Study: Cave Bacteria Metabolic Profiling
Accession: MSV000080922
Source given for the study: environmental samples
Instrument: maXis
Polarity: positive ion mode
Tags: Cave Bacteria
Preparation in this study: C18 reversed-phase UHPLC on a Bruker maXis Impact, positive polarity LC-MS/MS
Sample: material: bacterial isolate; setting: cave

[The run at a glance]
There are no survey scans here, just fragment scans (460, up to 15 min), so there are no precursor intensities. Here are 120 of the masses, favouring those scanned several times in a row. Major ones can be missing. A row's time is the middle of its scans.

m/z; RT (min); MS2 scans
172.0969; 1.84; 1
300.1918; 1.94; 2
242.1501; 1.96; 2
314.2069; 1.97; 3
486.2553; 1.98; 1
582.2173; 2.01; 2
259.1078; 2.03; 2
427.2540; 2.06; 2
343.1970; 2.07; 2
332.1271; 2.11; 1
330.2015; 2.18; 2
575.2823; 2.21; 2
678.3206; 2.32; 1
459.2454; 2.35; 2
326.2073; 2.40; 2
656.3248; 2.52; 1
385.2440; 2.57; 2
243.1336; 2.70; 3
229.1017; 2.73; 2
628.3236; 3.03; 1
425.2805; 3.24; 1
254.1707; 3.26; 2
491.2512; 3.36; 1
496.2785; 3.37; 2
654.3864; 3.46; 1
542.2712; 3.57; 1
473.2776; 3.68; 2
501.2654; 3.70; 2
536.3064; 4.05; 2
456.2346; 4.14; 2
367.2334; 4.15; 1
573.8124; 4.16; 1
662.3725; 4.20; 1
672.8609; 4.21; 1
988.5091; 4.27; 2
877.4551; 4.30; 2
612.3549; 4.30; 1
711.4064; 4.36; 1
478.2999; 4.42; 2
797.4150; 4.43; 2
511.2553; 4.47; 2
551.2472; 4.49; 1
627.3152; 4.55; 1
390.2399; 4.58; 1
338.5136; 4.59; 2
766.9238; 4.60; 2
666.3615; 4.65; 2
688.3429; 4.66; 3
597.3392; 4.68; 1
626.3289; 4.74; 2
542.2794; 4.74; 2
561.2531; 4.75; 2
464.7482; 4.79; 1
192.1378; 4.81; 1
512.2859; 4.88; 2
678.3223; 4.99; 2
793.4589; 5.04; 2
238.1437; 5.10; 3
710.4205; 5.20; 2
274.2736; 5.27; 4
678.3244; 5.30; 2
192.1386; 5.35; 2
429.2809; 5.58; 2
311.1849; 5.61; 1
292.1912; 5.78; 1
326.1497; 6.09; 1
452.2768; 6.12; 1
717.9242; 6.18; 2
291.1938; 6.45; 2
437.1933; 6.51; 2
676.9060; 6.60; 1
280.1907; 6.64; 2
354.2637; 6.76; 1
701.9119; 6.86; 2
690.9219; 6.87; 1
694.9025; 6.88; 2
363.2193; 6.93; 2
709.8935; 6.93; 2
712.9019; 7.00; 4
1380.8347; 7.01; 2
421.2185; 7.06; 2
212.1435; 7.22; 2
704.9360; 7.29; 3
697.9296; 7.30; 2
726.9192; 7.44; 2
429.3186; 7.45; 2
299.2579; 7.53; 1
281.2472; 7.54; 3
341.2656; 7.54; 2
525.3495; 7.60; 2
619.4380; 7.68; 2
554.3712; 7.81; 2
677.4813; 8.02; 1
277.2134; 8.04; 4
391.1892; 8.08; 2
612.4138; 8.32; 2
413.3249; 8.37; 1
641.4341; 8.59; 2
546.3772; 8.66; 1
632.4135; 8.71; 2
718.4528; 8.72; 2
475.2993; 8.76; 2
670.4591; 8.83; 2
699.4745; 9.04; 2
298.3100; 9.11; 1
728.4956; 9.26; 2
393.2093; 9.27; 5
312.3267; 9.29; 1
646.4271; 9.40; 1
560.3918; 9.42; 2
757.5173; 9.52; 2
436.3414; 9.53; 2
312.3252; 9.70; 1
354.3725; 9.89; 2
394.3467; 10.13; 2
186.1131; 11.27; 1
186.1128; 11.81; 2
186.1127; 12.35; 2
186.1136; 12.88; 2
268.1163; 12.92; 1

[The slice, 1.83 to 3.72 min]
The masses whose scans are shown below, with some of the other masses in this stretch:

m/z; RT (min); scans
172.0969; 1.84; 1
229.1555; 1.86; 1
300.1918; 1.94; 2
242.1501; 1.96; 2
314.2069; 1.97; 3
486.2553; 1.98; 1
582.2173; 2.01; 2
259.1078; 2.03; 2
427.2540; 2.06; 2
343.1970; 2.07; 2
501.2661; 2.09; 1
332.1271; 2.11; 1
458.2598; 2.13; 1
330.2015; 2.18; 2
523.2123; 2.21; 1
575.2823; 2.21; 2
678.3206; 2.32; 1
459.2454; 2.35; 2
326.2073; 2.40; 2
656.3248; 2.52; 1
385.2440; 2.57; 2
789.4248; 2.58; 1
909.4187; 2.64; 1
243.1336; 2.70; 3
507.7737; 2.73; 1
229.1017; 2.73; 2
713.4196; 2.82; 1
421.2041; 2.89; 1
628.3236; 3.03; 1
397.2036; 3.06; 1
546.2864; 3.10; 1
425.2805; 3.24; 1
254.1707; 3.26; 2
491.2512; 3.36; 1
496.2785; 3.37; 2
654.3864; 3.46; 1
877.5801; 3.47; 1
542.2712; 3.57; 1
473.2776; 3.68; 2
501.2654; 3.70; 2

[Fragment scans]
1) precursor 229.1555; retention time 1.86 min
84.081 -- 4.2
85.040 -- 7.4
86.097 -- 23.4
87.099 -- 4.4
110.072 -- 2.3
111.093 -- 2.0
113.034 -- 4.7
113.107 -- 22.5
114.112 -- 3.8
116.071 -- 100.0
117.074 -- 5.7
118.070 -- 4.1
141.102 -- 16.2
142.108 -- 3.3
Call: Ion C11H21N2O3+, likely [M+H]+ of C11H20N2O3; structure open. Estimated probability 0.95. Class: Carboxylic acids and derivatives.
Fragment ions: m/z 84.081 C5H10N+ | m/z 85.040 C3H5N2O+ | m/z 86.097 C5H12N+ | m/z 113.034 C4H5N2O2+ | m/z 113.107 C6H13N2+ | m/z 116.071 C5H10NO2+ | m/z 141.102 C7H13N2O+ (C4H8O2 lost)

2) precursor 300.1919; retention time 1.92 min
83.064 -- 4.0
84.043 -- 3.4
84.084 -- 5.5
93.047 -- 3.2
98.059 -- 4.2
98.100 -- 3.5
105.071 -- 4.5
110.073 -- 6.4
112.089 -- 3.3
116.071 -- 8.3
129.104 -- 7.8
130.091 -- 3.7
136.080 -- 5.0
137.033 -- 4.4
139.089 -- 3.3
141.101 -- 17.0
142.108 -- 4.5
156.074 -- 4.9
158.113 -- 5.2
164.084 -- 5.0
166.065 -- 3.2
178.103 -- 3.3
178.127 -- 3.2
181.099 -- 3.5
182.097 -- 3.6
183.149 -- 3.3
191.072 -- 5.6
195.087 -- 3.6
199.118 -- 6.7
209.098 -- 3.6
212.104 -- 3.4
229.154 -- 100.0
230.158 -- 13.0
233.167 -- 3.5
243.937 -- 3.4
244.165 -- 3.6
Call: Ion C14H26N3O4+, likely [M+H]+ of C14H25N3O4; structure open. Estimated probability 0.84. Class: Carboxylic acids and derivatives.
Structure candidates for C14H25N3O4 [M+H]+, most likely first: Ala-Pro-Ile, CCC(C)C(NC(=O)C1CCCN1C(=O)C(C)N)C(=O)O: 0.29 | Ala-Pro-Leu, CC(C)CC(NC(=O)C1CCCN1C(=O)C(C)N)C(=O)O: 0.11 | not listed: 0.60
Fragment ions: m/z 98.059 C5H8NO+ | m/z 105.071 C8H9+ | m/z 116.071 C5H10NO2+ | m/z 129.104 C6H13N2O+ | m/z 141.101 C7H13N2O+ | m/z 229.154 C11H21N2O3+ (C3H5NO lost)

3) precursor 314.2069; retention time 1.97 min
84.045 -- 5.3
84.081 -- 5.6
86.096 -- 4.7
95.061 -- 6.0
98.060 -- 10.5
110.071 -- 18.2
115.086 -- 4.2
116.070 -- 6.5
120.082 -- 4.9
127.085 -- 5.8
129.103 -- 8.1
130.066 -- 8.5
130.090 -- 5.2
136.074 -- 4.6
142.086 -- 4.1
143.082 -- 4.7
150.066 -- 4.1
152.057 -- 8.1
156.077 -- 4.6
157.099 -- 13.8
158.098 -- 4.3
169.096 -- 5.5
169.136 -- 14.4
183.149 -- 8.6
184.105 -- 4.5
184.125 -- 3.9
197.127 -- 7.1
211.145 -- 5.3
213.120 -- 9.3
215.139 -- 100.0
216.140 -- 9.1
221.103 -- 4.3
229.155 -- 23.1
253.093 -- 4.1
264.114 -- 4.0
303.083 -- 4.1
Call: Tentative composition C15H28N3O4+. A better scan would help confirm this. Estimated probability 0.55.
Fragment ions: m/z 84.045 C4H6NO+ | m/z 84.081 C5H10N+ | m/z 86.096 C5H12N+ | m/z 95.061 C5H7N2+ | m/z 98.060 C5H8NO+ | m/z 110.071 C5H8N3+ | m/z 115.086 C5H11N2O+ | m/z 116.070 C5H10NO2+ | m/z 120.082 C8H10N+ | m/z 127.085 C6H11N2O+ | m/z 129.103 C6H13N2O+ | m/z 130.066 C9H8N+ | m/z 136.074 C8H10NO+ | m/z 142.086 C7H12NO2+ | m/z 143.082 C6H11N2O2+ | m/z 150.066 C7H8N3O+ | m/z 156.077 C6H10N3O2+ | m/z 157.099 C7H13N2O2+ | m/z 158.098 C11H12N+ | m/z 169.096 C8H13N2O2+ | m/z 183.149 C10H19N2O+ | m/z 197.127 C10H17N2O2+ | m/z 211.145 C11H19N2O2+ | m/z 215.139 C10H19N2O3+ (C5H9NO lost) | m/z 216.140 C14H18NO+ | m/z 229.155 C11H21N2O3+ (C4H7NO lost)

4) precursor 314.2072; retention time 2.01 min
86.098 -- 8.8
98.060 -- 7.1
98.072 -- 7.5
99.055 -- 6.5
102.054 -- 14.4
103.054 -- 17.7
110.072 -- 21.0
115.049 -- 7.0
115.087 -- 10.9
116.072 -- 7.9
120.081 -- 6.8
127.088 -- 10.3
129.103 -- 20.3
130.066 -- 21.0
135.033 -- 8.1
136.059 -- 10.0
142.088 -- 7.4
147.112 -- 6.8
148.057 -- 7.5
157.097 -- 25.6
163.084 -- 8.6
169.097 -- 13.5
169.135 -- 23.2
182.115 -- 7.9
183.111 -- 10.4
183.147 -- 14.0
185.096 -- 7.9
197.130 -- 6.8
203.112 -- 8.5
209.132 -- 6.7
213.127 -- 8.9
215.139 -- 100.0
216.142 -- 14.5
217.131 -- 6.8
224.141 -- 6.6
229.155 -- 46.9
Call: Ion C15H28N3O4+, likely [M+H]+ of C15H27N3O4; structure open. A better scan would help confirm this. Estimated probability 0.76.
Fragment ions: m/z 86.098 C5H12N+ | m/z 98.060 C5H8NO+ | m/z 98.072 C4H8N3+ | m/z 99.055 C4H7N2O+ | m/z 102.054 C4H8NO2+ | m/z 103.054 C8H7+ | m/z 110.072 C5H8N3+ | m/z 115.049 C4H7N2O2+ | m/z 115.087 C5H11N2O+ | m/z 116.072 C5H10NO2+ | m/z 120.081 C8H10N+ | m/z 127.088 C6H11N2O+ | m/z 129.103 C6H13N2O+ | m/z 130.066 C9H8N+ | m/z 136.059 C4H10NO4+ | m/z 147.112 C6H15N2O2+ | m/z 157.097 C7H13N2O2+ | m/z 169.097 C8H13N2O2+ | m/z 169.135 C9H17N2O+ | m/z 182.115 C5H16N3O4+ | m/z 183.111 C9H15N2O2+ | m/z 185.096 C13H13O+ | m/z 197.130 C10H17N2O2+ | m/z 215.139 C10H19N2O3+ (C5H9NO lost) | m/z 224.141 C11H18N3O2+ (C4H10O2 lost) | m/z 229.155 C11H21N2O3+ (C4H7NO lost)

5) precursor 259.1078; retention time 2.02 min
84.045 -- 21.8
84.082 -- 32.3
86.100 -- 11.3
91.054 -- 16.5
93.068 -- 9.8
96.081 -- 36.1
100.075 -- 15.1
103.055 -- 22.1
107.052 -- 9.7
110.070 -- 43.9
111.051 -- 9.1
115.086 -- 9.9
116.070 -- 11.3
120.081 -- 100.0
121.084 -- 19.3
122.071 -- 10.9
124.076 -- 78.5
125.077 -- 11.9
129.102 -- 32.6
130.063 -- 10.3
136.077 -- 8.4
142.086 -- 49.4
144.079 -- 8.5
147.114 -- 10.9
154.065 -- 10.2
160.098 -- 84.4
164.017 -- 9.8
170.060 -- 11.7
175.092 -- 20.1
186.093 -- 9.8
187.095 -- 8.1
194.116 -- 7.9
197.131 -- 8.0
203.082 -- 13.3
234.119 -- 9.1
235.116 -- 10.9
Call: Tentative composition C14H15N2O3+. This ion alone may not settle the call. Estimated probability 0.51.
Fragment ions: m/z 84.045 C4H6NO+ | m/z 84.082 C5H10N+ | m/z 91.054 C7H7+ | m/z 93.068 C7H9+ | m/z 96.081 C6H10N+ | m/z 100.075 C5H10NO+ | m/z 103.055 C8H7+ | m/z 116.070 C5H10NO2+ | m/z 120.081 C8H10N+ | m/z 124.076 C7H10NO+ | m/z 136.077 C8H10NO+ | m/z 144.079 C10H10N+ | m/z 154.065 C11H8N+ | m/z 170.060 C11H8NO+ (C3H7NO2 lost) | m/z 186.093 C12H12NO+ (C2H3NO2 lost) | m/z 203.082 C11H11N2O2+ (C3H4O lost)

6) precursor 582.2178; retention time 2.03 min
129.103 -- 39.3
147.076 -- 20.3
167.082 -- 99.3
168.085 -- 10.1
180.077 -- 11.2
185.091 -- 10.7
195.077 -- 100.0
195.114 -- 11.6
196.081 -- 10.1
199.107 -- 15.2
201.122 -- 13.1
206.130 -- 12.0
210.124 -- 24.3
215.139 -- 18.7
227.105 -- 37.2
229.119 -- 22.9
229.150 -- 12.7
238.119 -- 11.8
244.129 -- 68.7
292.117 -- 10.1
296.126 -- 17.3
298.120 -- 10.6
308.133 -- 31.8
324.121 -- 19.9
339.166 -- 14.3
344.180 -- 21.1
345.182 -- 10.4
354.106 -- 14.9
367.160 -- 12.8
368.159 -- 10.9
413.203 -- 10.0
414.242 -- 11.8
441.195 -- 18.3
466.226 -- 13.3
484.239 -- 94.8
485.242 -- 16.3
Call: Ion C21H37N5O12P+, likely [M+H]+ of C21H36N5O12P; structure open. Estimated probability 0.85.
Fragment ions: m/z 129.103 C6H13N2O+ | m/z 147.076 C5H11N2O3+ | m/z 185.091 C8H13N2O3+ | m/z 199.107 C9H15N2O3+ | m/z 215.139 C10H19N2O3+ | m/z 484.239 C21H34N5O8+ (H3PO4 lost)

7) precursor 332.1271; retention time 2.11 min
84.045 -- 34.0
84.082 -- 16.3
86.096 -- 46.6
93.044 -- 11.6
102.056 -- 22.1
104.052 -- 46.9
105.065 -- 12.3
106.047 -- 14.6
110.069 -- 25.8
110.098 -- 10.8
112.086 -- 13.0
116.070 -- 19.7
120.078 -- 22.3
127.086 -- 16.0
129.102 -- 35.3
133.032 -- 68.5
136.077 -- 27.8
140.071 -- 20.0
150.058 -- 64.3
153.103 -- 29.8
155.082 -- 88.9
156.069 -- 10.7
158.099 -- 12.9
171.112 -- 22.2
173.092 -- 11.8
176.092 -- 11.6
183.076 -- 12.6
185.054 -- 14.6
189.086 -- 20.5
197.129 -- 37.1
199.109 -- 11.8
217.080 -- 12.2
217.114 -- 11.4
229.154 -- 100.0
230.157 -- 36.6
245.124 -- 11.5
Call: Candidate ion formulas, none certain: C13H22N3O5S+ 0.13. By mass alone: 116.070 C5H10NO2+, 110.098 C7H12N+, 102.056 C4H8NO2+, 86.096 C5H12N+, 84.082 C5H10N+, 84.045 C4H6NO+. Possible markers: 86.096 (leucine or isoleucine immonium), 84.082 (lysine or pipecolate immonium), 84.045 (glutamate or glutamine fragment).

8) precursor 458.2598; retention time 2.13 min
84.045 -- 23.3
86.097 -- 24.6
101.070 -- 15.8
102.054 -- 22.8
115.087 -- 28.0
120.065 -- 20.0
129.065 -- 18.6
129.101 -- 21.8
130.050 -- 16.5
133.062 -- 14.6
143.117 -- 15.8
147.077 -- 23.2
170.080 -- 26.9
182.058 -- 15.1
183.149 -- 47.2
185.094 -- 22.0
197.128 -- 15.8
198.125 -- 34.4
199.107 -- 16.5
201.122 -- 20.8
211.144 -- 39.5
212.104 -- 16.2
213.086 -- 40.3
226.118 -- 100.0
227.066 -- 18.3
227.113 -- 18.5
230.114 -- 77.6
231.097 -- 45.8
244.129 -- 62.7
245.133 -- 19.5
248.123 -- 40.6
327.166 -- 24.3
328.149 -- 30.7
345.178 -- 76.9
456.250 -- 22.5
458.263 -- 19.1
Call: Ion C20H36N5O7+, likely [M+H]+ of C20H35N5O7; structure open. Estimated probability 0.95. Class: Polypeptides.
Structure candidates for C20H35N5O7 [M+H]+, most likely first: CCC(C)C(N)C(=O)N1CCCC1C(=O)NC(CCC(N)=O)C(=O)NC(C(=O)O)C(C)O (in silico): 0.08 | CC(C)CC(N)C(=O)N1CCCC1C(=O)NC(CCC(N)=O)C(=O)NC(C(=O)O)C(C)O (in silico): 0.04 | not listed: 0.88
Fragment ions: m/z 84.045 C4H6NO+ | m/z 86.097 C5H12N+ | m/z 101.070 C4H9N2O+ | m/z 102.054 C4H8NO2+ | m/z 115.087 C5H11N2O+ | m/z 120.065 C4H10NO3+ | m/z 129.065 C5H9N2O2+ | m/z 130.050 C5H8NO3+ | m/z 133.062 C4H9N2O3+ | m/z 147.077 C5H11N2O3+ | m/z 183.149 C10H19N2O+ | m/z 185.094 C8H13N2O3+ | m/z 197.128 C10H17N2O2+ | m/z 198.125 C9H16N3O2+ | m/z 199.107 C9H15N2O3+ | m/z 211.144 C11H19N2O2+ | m/z 213.086 C9H13N2O4+ | m/z 226.118 C10H16N3O3+ | m/z 227.066 C9H11N2O5+ | m/z 230.114 C9H16N3O4+ | m/z 231.097 C9H15N2O5+ | m/z 244.129 C10H18N3O4+ | m/z 248.123 C9H18N3O5+ | m/z 327.166 C14H23N4O5+ | m/z 328.149 C14H22N3O6+ | m/z 458.263 C20H36N5O7+ (precursor)

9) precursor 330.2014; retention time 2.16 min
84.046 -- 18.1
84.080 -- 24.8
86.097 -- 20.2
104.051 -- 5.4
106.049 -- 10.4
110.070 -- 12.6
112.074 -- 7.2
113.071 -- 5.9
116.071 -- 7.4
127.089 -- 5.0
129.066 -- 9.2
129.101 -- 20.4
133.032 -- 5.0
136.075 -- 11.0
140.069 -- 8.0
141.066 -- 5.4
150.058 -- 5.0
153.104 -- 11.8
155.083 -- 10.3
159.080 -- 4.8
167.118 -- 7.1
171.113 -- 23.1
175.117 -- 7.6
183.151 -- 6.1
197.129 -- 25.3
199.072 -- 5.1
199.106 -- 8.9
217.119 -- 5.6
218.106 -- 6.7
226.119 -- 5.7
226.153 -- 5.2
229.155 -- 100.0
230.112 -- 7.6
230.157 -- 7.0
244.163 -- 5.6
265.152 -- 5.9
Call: Ion C15H28N3O5+, likely [M+H]+ of C15H27N3O5; structure open. Estimated probability 0.95.
Fragment ions: m/z 84.046 C4H6NO+ | m/z 84.080 C5H10N+ | m/z 86.097 C5H12N+ | m/z 104.051 C7H6N+ | m/z 106.049 C3H8NO3+ | m/z 110.070 C5H8N3+ | m/z 112.074 C6H10NO+ | m/z 113.071 C5H9N2O+ | m/z 116.071 C5H10NO2+ | m/z 129.066 C5H9N2O2+ | m/z 129.101 C6H13N2O+ | m/z 136.075 C8H10NO+ | m/z 140.069 C7H10NO2+ | m/z 141.066 C6H9N2O2+ | m/z 153.104 C8H13N2O+ | m/z 155.083 C7H11N2O2+ | m/z 159.080 C11H11O+ | m/z 167.118 C9H15N2O+ | m/z 171.113 C8H15N2O2+ | m/z 183.151 C10H19N2O+ | m/z 197.129 C10H17N2O2+ | m/z 199.072 C8H11N2O4+ | m/z 199.106 C9H15N2O3+ | m/z 217.119 C9H17N2O4+ | m/z 226.119 C10H16N3O3+ | m/z 226.153 C11H20N3O2+ | m/z 229.155 C11H21N2O3+ | m/z 230.112 C9H16N3O4+ | m/z 265.152 C14H21N2O3+

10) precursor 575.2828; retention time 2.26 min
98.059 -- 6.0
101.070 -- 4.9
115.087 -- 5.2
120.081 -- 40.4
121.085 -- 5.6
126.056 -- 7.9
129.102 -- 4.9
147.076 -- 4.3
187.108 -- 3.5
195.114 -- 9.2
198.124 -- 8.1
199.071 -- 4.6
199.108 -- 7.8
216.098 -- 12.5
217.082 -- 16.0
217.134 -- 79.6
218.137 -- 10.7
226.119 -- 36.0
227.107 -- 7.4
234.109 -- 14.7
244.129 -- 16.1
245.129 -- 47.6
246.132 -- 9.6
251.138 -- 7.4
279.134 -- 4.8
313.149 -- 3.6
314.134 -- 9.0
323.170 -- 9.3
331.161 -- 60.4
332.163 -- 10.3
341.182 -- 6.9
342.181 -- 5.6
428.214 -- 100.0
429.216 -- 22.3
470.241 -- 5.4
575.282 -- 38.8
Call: [M+H]+ of C27H38N6O8; probably NC(=O)CCC(NC(=O)C1CCCN1C(=O)C1CCCN1C(=O)C(N)Cc1ccccc1)C(=O)NC(CO)C(=O)O or a near isomer. Estimated probability 0.76. Class: Polypeptides.
Fragment ions: m/z 98.059 C5H8NO+ | m/z 101.070 C4H9N2O+ | m/z 115.087 C5H11N2O+ | m/z 120.081 C8H10N+ | m/z 126.056 C6H8NO2+ | m/z 129.102 C6H13N2O+ | m/z 147.076 C5H11N2O3+ | m/z 195.114 C10H15N2O2+ | m/z 198.124 C9H16N3O2+ | m/z 199.108 C9H15N2O3+ | m/z 216.098 C8H14N3O4+ | m/z 217.134 C13H17N2O+ | m/z 226.119 C10H16N3O3+ | m/z 227.107 C15H15O2+ | m/z 234.109 C8H16N3O5+ | m/z 244.129 C10H18N3O4+ | m/z 245.129 C14H17N2O2+ | m/z 470.241 C24H32N5O5+ | m/z 575.282 C27H39N6O8+ (precursor)

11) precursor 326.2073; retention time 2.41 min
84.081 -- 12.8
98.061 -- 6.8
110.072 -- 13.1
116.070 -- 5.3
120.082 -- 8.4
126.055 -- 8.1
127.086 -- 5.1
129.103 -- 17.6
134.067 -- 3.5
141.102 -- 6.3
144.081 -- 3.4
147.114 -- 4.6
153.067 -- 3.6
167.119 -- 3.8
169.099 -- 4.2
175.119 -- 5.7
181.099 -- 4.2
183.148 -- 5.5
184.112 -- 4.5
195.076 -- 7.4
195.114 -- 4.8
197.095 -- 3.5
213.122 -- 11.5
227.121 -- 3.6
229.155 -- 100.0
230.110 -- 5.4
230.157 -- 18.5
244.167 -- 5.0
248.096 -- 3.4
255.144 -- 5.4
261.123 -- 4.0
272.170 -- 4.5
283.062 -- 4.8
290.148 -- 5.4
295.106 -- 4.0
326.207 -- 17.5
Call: Ion C16H28N3O4+, likely [M+H]+ of C16H27N3O4; structure open. A better scan would help confirm this. Estimated probability 0.84.
Structure candidates for C16H27N3O4 [M+H]+, most likely first: Ile-Pro-Pro, CCC(C)C(N)C(=O)N1CCCC1C(=O)N1CCCC1C(=O)O: 0.30 | Leu-Pro-Pro, CC(C)CC(N)C(=O)N1CCCC1C(=O)N1CCCC1C(=O)O: 0.23 | not listed: 0.47
Fragment ions: m/z 84.081 C5H10N+ | m/z 98.061 C5H8NO+ | m/z 110.072 C5H8N3+ | m/z 116.070 C5H10NO2+ | m/z 120.082 C8H10N+ | m/z 126.055 C6H8NO2+ | m/z 127.086 C6H11N2O+ | m/z 129.103 C6H13N2O+ | m/z 141.102 C7H13N2O+ | m/z 147.114 C6H15N2O2+ | m/z 169.099 C8H13N2O2+ | m/z 181.099 C9H13N2O2+ | m/z 183.148 C10H19N2O+ | m/z 184.112 C13H14N+ | m/z 195.076 C9H11N2O3+ | m/z 195.114 C10H15N2O2+ | m/z 213.122 C10H17N2O3+ | m/z 229.155 C11H21N2O3+ (C5H7NO lost) | m/z 244.167 C11H22N3O3+ (C5H6O lost) | m/z 326.207 C16H28N3O4+ (precursor)

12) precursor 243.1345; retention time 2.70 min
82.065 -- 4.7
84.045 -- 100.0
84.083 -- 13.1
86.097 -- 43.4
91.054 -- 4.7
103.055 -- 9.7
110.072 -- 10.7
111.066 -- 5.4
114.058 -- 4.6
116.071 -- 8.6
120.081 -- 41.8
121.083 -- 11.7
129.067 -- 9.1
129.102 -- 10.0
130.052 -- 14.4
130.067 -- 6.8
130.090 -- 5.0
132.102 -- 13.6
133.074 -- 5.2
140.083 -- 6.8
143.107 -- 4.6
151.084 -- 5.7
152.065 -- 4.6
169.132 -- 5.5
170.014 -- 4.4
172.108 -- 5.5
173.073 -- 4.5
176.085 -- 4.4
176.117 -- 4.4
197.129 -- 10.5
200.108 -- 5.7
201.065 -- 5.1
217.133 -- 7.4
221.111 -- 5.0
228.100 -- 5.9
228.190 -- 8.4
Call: Ion C11H19N2O4+, likely [M+H]+ of C11H18N2O4; structure open. Estimated probability 0.83. Class: Carboxylic acids and derivatives.
Structure candidates for C11H18N2O4 [M+H]+, most likely first: Pyroglutamylleucine, CC(C)CC(NC(=O)C1CCC(=O)N1)C(=O)O: 0.38 | CC=C(NC=O)C(=O)NC(CC(C)C)C(=O)O (in silico): 0.04 | not listed: 0.58
Fragment ions: m/z 82.065 C5H8N+ | m/z 84.045 C4H6NO+ | m/z 84.083 C5H10N+ | m/z 86.097 C5H12N+ | m/z 91.054 C7H7+ | m/z 103.055 C8H7+ | m/z 116.071 C5H10NO2+ | m/z 120.081 C8H10N+ | m/z 129.067 C5H9N2O2+ | m/z 129.102 C6H13N2O+ | m/z 130.067 C9H8N+ | m/z 132.102 C6H14NO2+ | m/z 143.107 C8H15O2+ | m/z 169.132 C9H17N2O+ (C2H2O3 lost) | m/z 173.073 C10H9N2O+ | m/z 197.129 C10H17N2O2+ (CH2O2 lost)

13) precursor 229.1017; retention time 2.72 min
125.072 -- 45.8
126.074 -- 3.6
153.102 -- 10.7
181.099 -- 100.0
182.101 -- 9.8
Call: [M+H]+ of C10H16N2O2S; a weak lead is cyclo(methionylpropyl), CSCCC1NC(=O)C2CCCN2C1=O or something close to it. Estimated probability 0.60.
Fragment ions: m/z 125.072 C6H9N2O+ | m/z 153.102 C8H13N2O+ (C2H4OS lost) | m/z 181.099 C9H13N2O2+ (CH4S lost)

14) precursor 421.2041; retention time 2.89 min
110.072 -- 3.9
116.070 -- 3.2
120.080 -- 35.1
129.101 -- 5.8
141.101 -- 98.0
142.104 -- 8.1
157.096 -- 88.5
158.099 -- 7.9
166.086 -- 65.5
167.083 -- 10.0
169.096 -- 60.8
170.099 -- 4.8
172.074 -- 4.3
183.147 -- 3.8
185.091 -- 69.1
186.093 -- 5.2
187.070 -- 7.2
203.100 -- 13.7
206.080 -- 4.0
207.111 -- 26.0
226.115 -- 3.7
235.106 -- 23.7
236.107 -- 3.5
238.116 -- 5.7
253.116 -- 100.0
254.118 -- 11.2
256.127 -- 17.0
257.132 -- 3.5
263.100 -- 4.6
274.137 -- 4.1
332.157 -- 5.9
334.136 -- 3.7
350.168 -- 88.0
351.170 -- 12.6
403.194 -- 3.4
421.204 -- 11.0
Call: Ion C20H29N4O6+, likely [M+H]+ of C20H28N4O6; structure open. Estimated probability 0.99.
Structure candidates for C20H28N4O6 [M+H]+, most likely first: CC(N)C(=O)N1CCCC1C(=O)NC(CO)C(=O)NC(Cc1ccccc1)C(=O)O (in silico): 0.22 | not listed: 0.78
Fragment ions: m/z 120.080 C8H10N+ | m/z 129.101 C6H13N2O+ | m/z 141.101 C7H13N2O+ | m/z 157.096 C7H13N2O2+ | m/z 166.086 C9H12NO2+ | m/z 167.083 C8H11N2O2+ | m/z 169.096 C8H13N2O2+ | m/z 185.091 C8H13N2O3+ | m/z 187.070 C7H11N2O4+ | m/z 203.100 C8H15N2O4+ | m/z 206.080 C11H12NO3+ | m/z 256.127 C11H18N3O4+ | m/z 332.157 C17H22N3O4+ (C3H7NO2 lost) | m/z 350.168 C17H24N3O5+ (C3H5NO lost) | m/z 421.204 C20H29N4O6+ (precursor)

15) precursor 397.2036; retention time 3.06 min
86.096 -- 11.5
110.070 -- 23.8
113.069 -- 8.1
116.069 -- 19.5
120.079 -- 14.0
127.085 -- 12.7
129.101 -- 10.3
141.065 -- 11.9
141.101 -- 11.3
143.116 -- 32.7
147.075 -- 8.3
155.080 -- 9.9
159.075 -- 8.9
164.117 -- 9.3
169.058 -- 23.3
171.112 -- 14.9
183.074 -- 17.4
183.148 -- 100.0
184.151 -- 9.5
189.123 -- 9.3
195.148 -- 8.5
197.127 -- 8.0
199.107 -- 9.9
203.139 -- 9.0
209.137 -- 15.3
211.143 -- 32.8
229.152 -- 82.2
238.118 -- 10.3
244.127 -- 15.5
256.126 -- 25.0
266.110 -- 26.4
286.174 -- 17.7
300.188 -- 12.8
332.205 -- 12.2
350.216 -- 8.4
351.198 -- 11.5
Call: Ion C18H29N4O6+, likely [M+H]+ of C18H28N4O6; structure open. A better scan would help confirm this. Estimated probability 0.78.
Fragment ions: m/z 86.096 C5H12N+ | m/z 110.070 C5H8N3+ | m/z 120.079 C8H10N+ | m/z 127.085 C6H11N2O+ | m/z 129.101 C6H13N2O+ | m/z 141.065 C6H9N2O2+ | m/z 141.101 C7H13N2O+ | m/z 143.116 C7H15N2O+ | m/z 147.075 C5H11N2O3+ | m/z 155.080 C7H11N2O2+ | m/z 159.075 C6H11N2O3+ | m/z 164.117 C9H14N3+ | m/z 171.112 C8H15N2O2+ | m/z 183.148 C10H19N2O+ | m/z 189.123 C8H17N2O3+ | m/z 199.107 C9H15N2O3+ | m/z 203.139 C9H19N2O3+ | m/z 229.152 C11H21N2O3+ | m/z 238.118 C11H16N3O3+ | m/z 244.127 C10H18N3O4+ | m/z 286.174 C13H24N3O4+

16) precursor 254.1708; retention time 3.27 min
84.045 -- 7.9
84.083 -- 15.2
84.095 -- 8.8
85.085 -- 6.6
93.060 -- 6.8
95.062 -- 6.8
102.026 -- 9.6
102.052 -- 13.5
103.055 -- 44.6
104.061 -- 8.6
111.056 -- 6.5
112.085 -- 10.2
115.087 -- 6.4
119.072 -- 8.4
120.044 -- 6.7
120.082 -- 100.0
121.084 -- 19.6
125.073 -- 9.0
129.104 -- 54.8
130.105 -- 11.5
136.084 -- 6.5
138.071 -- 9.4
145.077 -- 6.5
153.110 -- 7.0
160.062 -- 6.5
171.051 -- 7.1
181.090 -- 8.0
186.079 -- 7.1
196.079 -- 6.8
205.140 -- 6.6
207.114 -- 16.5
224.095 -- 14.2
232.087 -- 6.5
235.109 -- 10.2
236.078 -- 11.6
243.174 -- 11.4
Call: No confident match or formula.

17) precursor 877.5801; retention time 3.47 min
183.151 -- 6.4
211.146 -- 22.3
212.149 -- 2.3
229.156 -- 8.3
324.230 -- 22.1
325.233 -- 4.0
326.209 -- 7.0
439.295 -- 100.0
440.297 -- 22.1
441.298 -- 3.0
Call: Ion formula C44H77N8O10+; adduct and structure open. Estimated probability 0.92. Class: Polypeptides.
Fragment ions: m/z 183.151 C10H19N2O+ | m/z 229.156 C11H21N2O3+

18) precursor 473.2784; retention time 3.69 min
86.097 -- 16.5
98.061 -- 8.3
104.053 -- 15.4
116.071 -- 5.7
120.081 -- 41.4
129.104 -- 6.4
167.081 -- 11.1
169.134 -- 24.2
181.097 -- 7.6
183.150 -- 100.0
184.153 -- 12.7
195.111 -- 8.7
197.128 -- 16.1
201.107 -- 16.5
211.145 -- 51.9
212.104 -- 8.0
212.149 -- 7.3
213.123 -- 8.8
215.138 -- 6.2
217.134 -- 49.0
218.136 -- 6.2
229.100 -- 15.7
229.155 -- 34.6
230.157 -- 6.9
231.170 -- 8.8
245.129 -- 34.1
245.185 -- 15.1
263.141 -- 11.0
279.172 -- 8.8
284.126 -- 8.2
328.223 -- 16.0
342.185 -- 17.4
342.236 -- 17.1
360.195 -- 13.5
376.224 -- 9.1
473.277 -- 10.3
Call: Ion C25H37N4O5+, likely [M+H]+ of C25H36N4O5; structure open. Estimated probability 0.83. Class: Polypeptides. A better scan would help confirm this.
Fragment ions: m/z 86.097 C5H12N+ | m/z 98.061 C5H8NO+ | m/z 116.071 C5H10NO2+ | m/z 120.081 C8H10N+ | m/z 129.104 C6H13N2O+ | m/z 167.081 C8H11N2O2+ | m/z 169.134 C9H17N2O+ | m/z 181.097 C9H13N2O2+ | m/z 183.150 C10H19N2O+ | m/z 197.128 C10H17N2O2+ | m/z 211.145 C11H19N2O2+ | m/z 212.104 C9H14N3O3+ | m/z 213.123 C10H17N2O3+ | m/z 215.138 C10H19N2O3+ | m/z 217.134 C13H17N2O+ | m/z 229.100 C18H13+ | m/z 229.155 C11H21N2O3+ | m/z 231.170 C11H23N2O3+ | m/z 245.129 C14H17N2O2+ | m/z 245.185 C12H25N2O3+ | m/z 328.223 C16H30N3O4+ | m/z 342.236 C17H32N3O4+ | m/z 376.224 C20H30N3O4+ (C5H7NO lost) | m/z 473.277 C25H37N4O5+ (precursor)

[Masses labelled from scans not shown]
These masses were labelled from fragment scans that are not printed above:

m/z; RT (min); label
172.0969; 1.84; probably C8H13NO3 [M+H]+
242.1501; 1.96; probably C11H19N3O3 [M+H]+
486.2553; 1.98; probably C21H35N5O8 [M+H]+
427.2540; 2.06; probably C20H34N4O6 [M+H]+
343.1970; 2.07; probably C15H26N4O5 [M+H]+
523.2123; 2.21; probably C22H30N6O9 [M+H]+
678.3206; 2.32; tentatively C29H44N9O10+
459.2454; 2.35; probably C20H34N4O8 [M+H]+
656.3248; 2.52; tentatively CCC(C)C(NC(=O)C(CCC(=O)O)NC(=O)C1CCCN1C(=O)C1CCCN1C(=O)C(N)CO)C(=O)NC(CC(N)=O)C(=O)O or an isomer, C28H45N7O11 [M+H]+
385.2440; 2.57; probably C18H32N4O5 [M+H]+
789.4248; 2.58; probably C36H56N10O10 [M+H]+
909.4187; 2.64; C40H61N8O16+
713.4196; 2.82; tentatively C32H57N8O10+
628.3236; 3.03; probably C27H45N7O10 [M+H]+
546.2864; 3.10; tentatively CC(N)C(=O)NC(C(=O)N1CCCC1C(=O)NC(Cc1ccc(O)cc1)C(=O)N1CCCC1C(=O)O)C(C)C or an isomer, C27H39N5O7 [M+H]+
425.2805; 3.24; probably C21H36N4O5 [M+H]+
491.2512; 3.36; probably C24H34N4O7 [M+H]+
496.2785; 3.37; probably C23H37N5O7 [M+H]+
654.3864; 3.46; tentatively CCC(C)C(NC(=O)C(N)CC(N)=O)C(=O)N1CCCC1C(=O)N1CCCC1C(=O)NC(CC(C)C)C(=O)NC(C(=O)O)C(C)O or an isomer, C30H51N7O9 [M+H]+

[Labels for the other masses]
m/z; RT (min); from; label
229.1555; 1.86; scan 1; probably C11H20N2O3 [M+H]+
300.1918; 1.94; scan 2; probably C14H25N3O4 [M+H]+
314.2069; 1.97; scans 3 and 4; probably C15H27N3O4 [M+H]+
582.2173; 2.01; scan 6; probably C21H36N5O12P [M+H]+
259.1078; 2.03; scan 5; tentatively C14H15N2O3+
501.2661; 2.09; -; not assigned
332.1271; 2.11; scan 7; not assigned
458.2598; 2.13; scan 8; probably C20H35N5O7 [M+H]+
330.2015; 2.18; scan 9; probably C15H27N3O5 [M+H]+
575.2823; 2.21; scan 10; likely NC(=O)CCC(NC(=O)C1CCCN1C(=O)C1CCCN1C(=O)C(N)Cc1ccccc1)C(=O)NC(CO)C(=O)O or an isomer, C27H38N6O8 [M+H]+
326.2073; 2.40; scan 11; probably C16H27N3O4 [M+H]+
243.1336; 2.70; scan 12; probably C11H18N2O4 [M+H]+
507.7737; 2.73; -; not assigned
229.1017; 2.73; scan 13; tentatively cyclo(methionylpropyl) or an isomer, C10H16N2O2S [M+H]+
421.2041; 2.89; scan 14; probably C20H28N4O6 [M+H]+
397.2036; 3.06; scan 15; probably C18H28N4O6 [M+H]+
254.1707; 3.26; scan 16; not assigned
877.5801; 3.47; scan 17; C44H77N8O10+
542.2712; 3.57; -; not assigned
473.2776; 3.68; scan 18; probably C25H36N4O5 [M+H]+
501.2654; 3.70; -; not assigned